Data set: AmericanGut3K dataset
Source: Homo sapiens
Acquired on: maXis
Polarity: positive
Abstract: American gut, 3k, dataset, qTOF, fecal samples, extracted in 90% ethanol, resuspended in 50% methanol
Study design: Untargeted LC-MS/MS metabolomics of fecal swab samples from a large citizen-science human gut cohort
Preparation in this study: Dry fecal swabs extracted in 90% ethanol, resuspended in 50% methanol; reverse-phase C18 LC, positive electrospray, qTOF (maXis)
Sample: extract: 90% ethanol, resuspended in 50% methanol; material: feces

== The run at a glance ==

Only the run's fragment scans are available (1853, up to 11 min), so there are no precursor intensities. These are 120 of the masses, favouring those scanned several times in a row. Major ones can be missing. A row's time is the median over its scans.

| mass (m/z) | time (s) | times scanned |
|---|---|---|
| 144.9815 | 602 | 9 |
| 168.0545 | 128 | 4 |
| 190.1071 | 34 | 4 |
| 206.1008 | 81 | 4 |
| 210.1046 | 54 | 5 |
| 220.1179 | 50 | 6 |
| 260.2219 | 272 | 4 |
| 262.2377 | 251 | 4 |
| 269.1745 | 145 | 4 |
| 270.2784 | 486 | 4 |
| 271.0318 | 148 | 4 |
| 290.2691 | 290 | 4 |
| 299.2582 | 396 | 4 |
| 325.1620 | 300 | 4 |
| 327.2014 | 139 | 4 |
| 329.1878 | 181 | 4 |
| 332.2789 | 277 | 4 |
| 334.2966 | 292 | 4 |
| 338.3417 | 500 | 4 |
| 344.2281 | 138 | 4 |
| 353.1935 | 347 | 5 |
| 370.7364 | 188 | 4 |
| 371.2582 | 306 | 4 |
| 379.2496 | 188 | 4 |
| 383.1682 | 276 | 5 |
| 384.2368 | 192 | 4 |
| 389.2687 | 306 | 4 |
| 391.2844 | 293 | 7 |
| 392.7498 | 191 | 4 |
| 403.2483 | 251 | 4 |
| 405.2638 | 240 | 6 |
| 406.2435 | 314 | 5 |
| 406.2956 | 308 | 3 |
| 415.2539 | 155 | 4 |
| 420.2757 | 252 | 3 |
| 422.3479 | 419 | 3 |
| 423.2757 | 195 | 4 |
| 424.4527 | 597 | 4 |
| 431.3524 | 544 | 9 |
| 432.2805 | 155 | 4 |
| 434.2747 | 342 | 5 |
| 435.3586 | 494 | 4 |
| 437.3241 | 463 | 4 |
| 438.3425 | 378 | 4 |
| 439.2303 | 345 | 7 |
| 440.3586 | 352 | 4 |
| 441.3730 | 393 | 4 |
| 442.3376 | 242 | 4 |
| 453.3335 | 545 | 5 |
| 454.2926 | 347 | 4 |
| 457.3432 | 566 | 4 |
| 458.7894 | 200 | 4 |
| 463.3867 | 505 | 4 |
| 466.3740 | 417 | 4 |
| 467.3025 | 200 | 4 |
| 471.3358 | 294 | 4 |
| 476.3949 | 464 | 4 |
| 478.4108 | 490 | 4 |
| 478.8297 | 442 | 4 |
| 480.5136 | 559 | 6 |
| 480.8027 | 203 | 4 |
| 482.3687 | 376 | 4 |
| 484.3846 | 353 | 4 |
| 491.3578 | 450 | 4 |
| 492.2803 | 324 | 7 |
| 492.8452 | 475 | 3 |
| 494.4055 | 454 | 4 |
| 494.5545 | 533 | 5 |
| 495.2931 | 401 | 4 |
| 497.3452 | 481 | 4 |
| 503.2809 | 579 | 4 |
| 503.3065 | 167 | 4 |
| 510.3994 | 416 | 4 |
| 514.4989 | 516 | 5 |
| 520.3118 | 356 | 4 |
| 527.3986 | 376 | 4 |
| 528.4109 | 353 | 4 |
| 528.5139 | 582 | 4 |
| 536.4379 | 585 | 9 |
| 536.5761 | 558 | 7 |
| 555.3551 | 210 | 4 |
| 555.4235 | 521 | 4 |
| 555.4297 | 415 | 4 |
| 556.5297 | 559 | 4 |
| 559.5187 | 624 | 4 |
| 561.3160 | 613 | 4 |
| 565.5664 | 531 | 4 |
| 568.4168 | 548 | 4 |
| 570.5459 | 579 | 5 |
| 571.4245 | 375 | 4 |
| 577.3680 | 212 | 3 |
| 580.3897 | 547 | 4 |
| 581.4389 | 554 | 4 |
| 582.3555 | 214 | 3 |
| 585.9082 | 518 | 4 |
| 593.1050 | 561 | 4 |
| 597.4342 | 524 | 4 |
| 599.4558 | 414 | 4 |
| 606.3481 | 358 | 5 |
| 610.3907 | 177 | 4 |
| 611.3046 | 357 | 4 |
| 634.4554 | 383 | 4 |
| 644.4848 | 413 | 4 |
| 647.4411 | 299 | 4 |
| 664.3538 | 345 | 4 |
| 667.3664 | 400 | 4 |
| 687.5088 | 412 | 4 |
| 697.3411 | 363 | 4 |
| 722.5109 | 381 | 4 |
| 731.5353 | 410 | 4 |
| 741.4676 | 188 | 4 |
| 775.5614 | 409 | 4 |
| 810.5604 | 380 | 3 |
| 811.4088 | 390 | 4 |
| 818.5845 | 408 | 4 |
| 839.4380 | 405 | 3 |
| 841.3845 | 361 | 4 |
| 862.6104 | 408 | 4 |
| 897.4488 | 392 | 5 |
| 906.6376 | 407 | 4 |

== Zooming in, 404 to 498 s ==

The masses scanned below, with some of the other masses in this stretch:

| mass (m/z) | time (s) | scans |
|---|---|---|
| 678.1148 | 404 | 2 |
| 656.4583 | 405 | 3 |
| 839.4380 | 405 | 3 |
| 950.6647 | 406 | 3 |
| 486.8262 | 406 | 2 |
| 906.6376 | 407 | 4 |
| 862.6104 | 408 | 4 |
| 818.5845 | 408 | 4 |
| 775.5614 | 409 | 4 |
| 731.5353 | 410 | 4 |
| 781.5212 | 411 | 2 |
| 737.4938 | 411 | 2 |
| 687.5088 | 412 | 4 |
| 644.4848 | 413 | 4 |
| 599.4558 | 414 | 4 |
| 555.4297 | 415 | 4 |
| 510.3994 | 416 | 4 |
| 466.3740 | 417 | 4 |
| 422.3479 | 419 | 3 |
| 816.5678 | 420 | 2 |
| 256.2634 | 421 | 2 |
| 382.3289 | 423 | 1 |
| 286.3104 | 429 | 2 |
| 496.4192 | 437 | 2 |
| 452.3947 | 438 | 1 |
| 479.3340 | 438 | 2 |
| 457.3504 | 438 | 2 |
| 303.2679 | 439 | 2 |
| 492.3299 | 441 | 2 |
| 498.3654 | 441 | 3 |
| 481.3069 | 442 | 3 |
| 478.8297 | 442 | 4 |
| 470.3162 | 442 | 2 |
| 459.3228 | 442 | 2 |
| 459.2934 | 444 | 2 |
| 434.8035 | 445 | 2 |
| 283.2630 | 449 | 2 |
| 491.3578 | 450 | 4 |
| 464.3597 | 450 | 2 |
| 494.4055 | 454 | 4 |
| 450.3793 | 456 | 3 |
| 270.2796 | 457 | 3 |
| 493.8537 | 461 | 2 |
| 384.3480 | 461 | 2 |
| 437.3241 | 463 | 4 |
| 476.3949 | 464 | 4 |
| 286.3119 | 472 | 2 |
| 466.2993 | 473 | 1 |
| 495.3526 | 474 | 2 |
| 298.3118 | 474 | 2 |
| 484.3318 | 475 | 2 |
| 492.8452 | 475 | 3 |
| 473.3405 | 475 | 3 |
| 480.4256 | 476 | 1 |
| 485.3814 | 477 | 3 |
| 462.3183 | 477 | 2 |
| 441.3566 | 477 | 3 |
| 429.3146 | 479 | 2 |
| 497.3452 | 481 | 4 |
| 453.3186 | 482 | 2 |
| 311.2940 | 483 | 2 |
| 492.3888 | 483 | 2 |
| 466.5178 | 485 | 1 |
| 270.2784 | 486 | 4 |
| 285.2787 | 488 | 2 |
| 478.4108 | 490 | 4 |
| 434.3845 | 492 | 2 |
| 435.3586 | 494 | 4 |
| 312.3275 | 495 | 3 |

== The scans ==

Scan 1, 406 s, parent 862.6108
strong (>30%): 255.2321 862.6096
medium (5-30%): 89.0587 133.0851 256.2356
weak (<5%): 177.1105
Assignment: [M+NH4]+ of C42H84O16; probably CCCCCCCCCCCCCC(=O)OCCOCCOCCOCCOCCOCCOCCOCCOCCOCCOCCOCCOCCOCCO or a near isomer. Likely class: Fatty Acyls.
Fragment ions:
  89.0587 C4H9O2+
  255.2321 C16H31O2+
  862.6096 C42H88NO16+ (precursor)

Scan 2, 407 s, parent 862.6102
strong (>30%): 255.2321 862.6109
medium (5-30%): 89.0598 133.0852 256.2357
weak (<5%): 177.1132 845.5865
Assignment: [M+NH4]+ of C42H84O16; probably CCCCCCCCCCCCCC(=O)OCCOCCOCCOCCOCCOCCOCCOCCOCCOCCOCCOCCOCCOCCO or a near isomer. Likely class: Fatty Acyls.
Fragment ions:
  89.0598 C4H9O2+
  255.2321 C16H31O2+
  845.5865 C42H85O16+
  862.6109 C42H88NO16+ (precursor)

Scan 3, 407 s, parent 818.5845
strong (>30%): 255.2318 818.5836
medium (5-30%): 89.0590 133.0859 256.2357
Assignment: [M+NH4]+ of C40H80O15; probably CCCCCCCCCCCCCC(=O)OCCOCCOCCOCCOCCOCCOCCOCCOCCOCCOCCOCCOCCO or a near isomer. Likely class: Fatty Acyls.
Fragment ions:
  89.0590 C4H9O2+
  255.2318 C16H31O2+
  818.5836 C40H84NO15+ (precursor)

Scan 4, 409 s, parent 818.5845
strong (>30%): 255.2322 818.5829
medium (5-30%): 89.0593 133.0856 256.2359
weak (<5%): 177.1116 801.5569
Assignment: [M+NH4]+ of C40H80O15; probably CCCCCCCCCCCCCC(=O)OCCOCCOCCOCCOCCOCCOCCOCCOCCOCCOCCOCCOCCO or a near isomer. Likely class: Fatty Acyls.
Fragment ions:
  89.0593 C4H9O2+
  255.2322 C16H31O2+
  801.5569 C40H81O15+
  818.5829 C40H84NO15+ (precursor)

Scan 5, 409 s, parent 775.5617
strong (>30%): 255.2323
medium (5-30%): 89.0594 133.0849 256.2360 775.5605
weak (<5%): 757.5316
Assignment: Best ion formula, uncertain: C39H81O14+. What was isolated is the M+2 isotope of that ion.

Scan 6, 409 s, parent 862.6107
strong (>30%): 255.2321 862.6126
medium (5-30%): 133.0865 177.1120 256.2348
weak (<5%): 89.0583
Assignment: [M+NH4]+ of C42H84O16; probably CCCCCCCCCCCCCC(=O)OCCOCCOCCOCCOCCOCCOCCOCCOCCOCCOCCOCCOCCOCCO or a near isomer. Likely class: Fatty Acyls.
Fragment ions:
  255.2321 C16H31O2+
  862.6126 C42H88NO16+ (precursor)

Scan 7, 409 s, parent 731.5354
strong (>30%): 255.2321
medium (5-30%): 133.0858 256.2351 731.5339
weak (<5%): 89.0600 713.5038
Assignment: Best ion formula, uncertain: C37H77O13+. What was isolated is the M+2 isotope of that ion.

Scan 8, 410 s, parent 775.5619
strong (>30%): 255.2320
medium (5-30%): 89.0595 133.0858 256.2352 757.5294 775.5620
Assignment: Best ion formula, uncertain: C39H81O14+. What was isolated is the M+2 isotope of that ion.

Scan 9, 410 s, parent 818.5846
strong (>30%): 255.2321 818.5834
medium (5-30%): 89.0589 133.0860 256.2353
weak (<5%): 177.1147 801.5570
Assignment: [M+NH4]+ of C40H80O15; probably CCCCCCCCCCCCCC(=O)OCCOCCOCCOCCOCCOCCOCCOCCOCCOCCOCCOCCOCCO or a near isomer. Likely class: Fatty Acyls.
Fragment ions:
  89.0589 C4H9O2+
  255.2321 C16H31O2+
  818.5834 C40H84NO15+ (precursor)

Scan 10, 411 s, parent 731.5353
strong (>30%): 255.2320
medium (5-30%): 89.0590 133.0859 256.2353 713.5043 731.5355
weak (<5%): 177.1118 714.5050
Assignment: Best ion formula, uncertain: C37H77O13+. What was isolated is the M+2 isotope of that ion.

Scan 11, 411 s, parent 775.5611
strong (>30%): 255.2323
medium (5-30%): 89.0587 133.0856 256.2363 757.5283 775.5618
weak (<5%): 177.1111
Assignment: Best ion formula, uncertain: C39H81O14+. What was isolated is the M+2 isotope of that ion.

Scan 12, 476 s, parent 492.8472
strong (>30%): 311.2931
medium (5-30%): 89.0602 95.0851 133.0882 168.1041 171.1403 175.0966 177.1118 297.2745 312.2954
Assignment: By mass alone: 95.0851 C7H11+, 89.0602 C4H9O2+.

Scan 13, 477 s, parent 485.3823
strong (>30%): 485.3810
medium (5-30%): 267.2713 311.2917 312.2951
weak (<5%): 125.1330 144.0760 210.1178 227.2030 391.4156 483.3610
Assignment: Likely formula C28H52O6 ([M+H]+, ion C28H53O6+).

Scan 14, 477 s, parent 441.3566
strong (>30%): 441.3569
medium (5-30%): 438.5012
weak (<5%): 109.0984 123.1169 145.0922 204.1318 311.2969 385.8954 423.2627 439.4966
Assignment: Best ion formula, uncertain: C26H49O5+. A better scan would help confirm this.

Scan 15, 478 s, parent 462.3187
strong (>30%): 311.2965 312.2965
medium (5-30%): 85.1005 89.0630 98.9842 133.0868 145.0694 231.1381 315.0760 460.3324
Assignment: Best ion formula, uncertain: C27H44NO5+. A better scan would help confirm this.

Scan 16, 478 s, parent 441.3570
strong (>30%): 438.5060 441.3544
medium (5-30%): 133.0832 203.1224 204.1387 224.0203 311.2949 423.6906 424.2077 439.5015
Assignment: Best ion formula, uncertain: C26H49O5+. A better scan would help confirm this.

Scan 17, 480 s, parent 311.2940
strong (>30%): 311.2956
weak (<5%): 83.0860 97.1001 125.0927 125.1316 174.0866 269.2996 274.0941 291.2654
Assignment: Likely formula C20H38O2 ([M+H]+, ion C20H39O2+).

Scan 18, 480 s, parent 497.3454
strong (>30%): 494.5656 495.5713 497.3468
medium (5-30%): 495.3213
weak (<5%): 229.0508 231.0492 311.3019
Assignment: Best ion formula, uncertain: C28H49O7+. A better scan would help confirm this. Some main peaks are unassigned, so the spectrum may be mixed.

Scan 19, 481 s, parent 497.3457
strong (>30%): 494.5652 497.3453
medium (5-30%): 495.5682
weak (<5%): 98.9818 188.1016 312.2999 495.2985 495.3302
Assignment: Best ion formula, uncertain: C28H49O7+. A better scan would help confirm this.

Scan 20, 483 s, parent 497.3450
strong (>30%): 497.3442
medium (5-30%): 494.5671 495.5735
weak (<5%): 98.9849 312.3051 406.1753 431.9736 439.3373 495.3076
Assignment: Best ion formula, uncertain: C28H49O7+. A better scan would help confirm this.

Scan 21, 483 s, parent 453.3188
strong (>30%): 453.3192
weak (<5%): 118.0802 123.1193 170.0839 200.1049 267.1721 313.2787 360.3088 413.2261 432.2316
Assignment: Best ion formula, uncertain: C26H45O6+. A better scan would help confirm this.

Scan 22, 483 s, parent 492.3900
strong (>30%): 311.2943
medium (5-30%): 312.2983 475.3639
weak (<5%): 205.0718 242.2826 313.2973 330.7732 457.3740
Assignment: [M+NH4]+ of C26H50O7; a weak lead is 2-[2-[2-(2-octadecanoyloxyethoxy)ethoxy]ethoxy]acetic acid, CCCCCCCCCCCCCCCCCC(=O)OCCOCCOCCOCC(=O)O or something close to it.
Fragment ions:
  242.2826 C16H36N+
  311.2943 C20H39O2+
  475.3639 C26H51O7+

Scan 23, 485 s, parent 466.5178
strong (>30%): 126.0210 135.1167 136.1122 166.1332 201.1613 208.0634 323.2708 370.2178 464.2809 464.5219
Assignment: By mass alone: 166.1332 C9H16N3+, 136.1122 C9H14N+, 135.1167 C10H15+.

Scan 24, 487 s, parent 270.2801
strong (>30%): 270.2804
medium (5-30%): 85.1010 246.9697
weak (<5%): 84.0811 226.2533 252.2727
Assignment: Likely formula C17H35NO ([M+H]+, ion C17H36NO+).
Fragment ions:
  84.0811 C5H10N+
  85.1010 C6H13+
  226.2533 C15H32N+
  270.2804 C17H36NO+ (precursor)

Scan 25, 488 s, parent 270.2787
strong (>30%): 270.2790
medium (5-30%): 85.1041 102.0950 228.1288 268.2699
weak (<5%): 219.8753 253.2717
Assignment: Ion formula C17H36NO+; adduct and structure open. A better scan would help confirm this.

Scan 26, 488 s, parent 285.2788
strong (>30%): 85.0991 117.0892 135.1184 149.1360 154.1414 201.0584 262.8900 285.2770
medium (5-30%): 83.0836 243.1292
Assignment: Likely formula C18H36O2 ([M+H]+, ion C18H37O2+). Some main peaks are unassigned, so the spectrum may be mixed.

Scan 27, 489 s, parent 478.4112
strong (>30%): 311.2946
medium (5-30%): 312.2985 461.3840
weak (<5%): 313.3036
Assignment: Ion formula C26H56NO6+; adduct and structure open. Some main peaks are unassigned, so the spectrum may be mixed.

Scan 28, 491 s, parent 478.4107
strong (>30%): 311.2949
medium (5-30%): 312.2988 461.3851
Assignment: Ion formula C26H56NO6+; adduct and structure open. Some main peaks are unassigned, so the spectrum may be mixed.

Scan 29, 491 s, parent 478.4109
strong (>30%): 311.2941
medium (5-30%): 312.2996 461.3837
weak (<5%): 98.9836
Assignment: Ion formula C26H56NO6+; adduct and structure open. Some main peaks are unassigned, so the spectrum may be mixed.

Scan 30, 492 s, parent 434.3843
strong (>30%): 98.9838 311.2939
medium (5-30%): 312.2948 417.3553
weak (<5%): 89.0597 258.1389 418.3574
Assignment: Ion formula C24H52NO5+; adduct and structure open. Some main peaks are unassigned, so the spectrum may be mixed.

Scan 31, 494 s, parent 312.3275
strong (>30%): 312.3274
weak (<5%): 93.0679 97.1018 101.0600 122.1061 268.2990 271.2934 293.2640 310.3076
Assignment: Best ion formula, uncertain: C20H42NO+. A better scan would help confirm this.

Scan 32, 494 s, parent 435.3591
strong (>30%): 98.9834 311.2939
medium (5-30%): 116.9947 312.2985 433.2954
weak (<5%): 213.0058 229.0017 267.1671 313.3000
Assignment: [M+H]+ of C24H51O4P; best candidate, uncertain: Tris(2-ethylhexyl)phosphate, CCCCC(CC)COP(=O)(OCC(CC)CCCC)OCC(CC)CCCC. Likely class: Organic phosphoric acids and derivatives. A better scan would help confirm this.
Fragment ions:
  98.9834 H4O4P+
Possible structures for C24H51O4P [M+H]+ (probability):
  Tris(2-ethylhexyl)phosphate, CCCCC(CC)COP(=O)(OCC(CC)CCCC)OCC(CC)CCCC, p=0.62
  dodecyl dihexyl phosphate, CCCCCCCCCCCCOP(=O)(OCCCCCC)OCCCCCC, p=0.07
  trioctyl phosphate, CCCCCCCCOP(=O)(OCCCCCCCC)OCCCCCCCC, p=0.05
  didodecyl hydrogen phosphate, CCCCCCCCCCCCOP(=O)(O)OCCCCCCCCCCCC, p=0.03
  none of these, p=0.23

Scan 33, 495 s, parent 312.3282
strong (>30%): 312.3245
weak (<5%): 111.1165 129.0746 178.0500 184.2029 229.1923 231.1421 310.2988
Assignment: Best ion formula, uncertain: C20H42NO+. A better scan would help confirm this.

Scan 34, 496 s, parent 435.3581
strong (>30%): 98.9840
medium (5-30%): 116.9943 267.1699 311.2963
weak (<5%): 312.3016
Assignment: Likely formula C24H51O4P ([M+H]+, ion C24H52O4P+). Likely class: Organic phosphoric acids and derivatives. A better scan would help confirm this.
Fragment ions:
  98.9840 H4O4P+
  267.1699 C12H28O4P+
Possible structures for C24H51O4P [M+H]+ (probability):
  Tris(2-ethylhexyl)phosphate, CCCCC(CC)COP(=O)(OCC(CC)CCCC)OCC(CC)CCCC, p=0.31
  trioctyl phosphate, CCCCCCCCOP(=O)(OCCCCCCCC)OCCCCCCCC, p=0.03
  none of these, p=0.66

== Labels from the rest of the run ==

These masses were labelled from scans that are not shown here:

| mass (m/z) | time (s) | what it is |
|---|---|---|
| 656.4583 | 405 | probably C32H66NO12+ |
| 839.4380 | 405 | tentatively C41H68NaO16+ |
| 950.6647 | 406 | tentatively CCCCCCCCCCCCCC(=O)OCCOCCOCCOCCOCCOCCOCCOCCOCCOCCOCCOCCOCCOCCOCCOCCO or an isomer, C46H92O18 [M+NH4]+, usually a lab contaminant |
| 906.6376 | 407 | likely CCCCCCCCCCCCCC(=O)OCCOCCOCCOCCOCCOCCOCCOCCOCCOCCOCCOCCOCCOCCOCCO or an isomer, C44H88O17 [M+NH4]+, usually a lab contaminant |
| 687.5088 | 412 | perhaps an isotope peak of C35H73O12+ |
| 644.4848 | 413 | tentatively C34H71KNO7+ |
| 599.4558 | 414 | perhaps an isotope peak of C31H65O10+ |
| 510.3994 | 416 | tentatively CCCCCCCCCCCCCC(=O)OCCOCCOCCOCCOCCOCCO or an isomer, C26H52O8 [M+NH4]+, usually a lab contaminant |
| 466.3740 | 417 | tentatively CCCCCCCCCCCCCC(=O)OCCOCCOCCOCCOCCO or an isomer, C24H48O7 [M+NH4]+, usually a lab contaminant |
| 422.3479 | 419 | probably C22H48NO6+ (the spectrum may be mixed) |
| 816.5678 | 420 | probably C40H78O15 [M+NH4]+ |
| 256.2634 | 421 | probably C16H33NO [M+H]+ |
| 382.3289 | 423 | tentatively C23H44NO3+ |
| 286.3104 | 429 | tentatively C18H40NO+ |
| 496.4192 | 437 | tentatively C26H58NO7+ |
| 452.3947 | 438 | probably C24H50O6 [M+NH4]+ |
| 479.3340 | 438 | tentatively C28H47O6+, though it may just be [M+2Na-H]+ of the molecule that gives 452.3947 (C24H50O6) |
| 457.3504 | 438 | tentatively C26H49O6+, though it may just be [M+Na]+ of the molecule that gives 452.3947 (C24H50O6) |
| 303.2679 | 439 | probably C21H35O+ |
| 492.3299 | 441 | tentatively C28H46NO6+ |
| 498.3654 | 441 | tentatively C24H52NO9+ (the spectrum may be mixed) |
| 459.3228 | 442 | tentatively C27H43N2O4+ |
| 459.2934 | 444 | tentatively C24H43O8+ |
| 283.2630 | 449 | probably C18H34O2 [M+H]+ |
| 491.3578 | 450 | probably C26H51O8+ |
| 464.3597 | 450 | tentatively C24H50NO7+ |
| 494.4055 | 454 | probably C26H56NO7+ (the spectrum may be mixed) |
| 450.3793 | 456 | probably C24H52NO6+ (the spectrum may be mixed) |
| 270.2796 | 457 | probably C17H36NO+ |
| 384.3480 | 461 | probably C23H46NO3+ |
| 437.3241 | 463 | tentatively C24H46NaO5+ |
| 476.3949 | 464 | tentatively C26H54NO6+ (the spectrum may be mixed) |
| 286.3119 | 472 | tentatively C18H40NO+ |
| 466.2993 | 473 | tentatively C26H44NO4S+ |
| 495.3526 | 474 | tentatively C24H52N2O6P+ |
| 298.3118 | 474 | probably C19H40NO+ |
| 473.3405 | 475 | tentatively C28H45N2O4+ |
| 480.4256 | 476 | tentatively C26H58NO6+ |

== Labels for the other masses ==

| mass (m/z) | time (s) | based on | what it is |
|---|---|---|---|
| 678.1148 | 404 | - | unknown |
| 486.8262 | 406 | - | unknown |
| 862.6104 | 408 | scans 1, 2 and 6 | likely CCCCCCCCCCCCCC(=O)OCCOCCOCCOCCOCCOCCOCCOCCOCCOCCOCCOCCOCCOCCO or an isomer, C42H84O16 [M+NH4]+, usually a lab contaminant |
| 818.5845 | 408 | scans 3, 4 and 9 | likely CCCCCCCCCCCCCC(=O)OCCOCCOCCOCCOCCOCCOCCOCCOCCOCCOCCOCCOCCO or an isomer, C40H80O15 [M+NH4]+, usually a lab contaminant |
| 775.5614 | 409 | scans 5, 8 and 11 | perhaps an isotope peak of C39H81O14+ |
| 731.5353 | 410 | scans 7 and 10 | perhaps an isotope peak of C37H77O13+ |
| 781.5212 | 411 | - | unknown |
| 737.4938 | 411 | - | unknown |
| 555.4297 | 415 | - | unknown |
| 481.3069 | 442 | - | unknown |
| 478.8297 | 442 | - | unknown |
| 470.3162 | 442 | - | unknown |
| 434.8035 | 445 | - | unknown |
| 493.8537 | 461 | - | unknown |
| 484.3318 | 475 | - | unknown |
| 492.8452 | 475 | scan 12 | unknown |
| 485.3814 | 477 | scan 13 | probably C28H52O6 [M+H]+ |
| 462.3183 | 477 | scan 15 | tentatively C27H44NO5+ |
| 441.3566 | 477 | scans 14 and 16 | tentatively C26H49O5+ |
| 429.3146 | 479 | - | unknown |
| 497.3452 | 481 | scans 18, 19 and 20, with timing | tentatively C28H49O7+ (the spectrum may be mixed), though it may just be [M+Na]+ of the molecule that gives 492.3888 (C26H50O7), usually a lab contaminant |
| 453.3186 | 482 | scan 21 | tentatively C26H45O6+ |
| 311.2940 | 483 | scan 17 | probably C20H38O2 [M+H]+ |
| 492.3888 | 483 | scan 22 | tentatively 2-[2-[2-(2-octadecanoyloxyethoxy)ethoxy]ethoxy]acetic acid or an isomer, C26H50O7 [M+NH4]+, usually a lab contaminant |
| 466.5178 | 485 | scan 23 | unknown |
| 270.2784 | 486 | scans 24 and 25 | probably C17H35NO [M+H]+ |
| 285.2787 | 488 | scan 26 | probably C18H36O2 [M+H]+ (the spectrum may be mixed) |
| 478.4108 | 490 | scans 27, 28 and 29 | probably C26H56NO6+ (the spectrum may be mixed) |
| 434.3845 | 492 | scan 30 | probably C24H52NO5+ (the spectrum may be mixed) |
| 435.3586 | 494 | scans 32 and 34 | tentatively Tris(2-ethylhexyl)phosphate, C24H51O4P [M+H]+, usually a lab contaminant |
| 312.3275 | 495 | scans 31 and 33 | tentatively C20H42NO+ |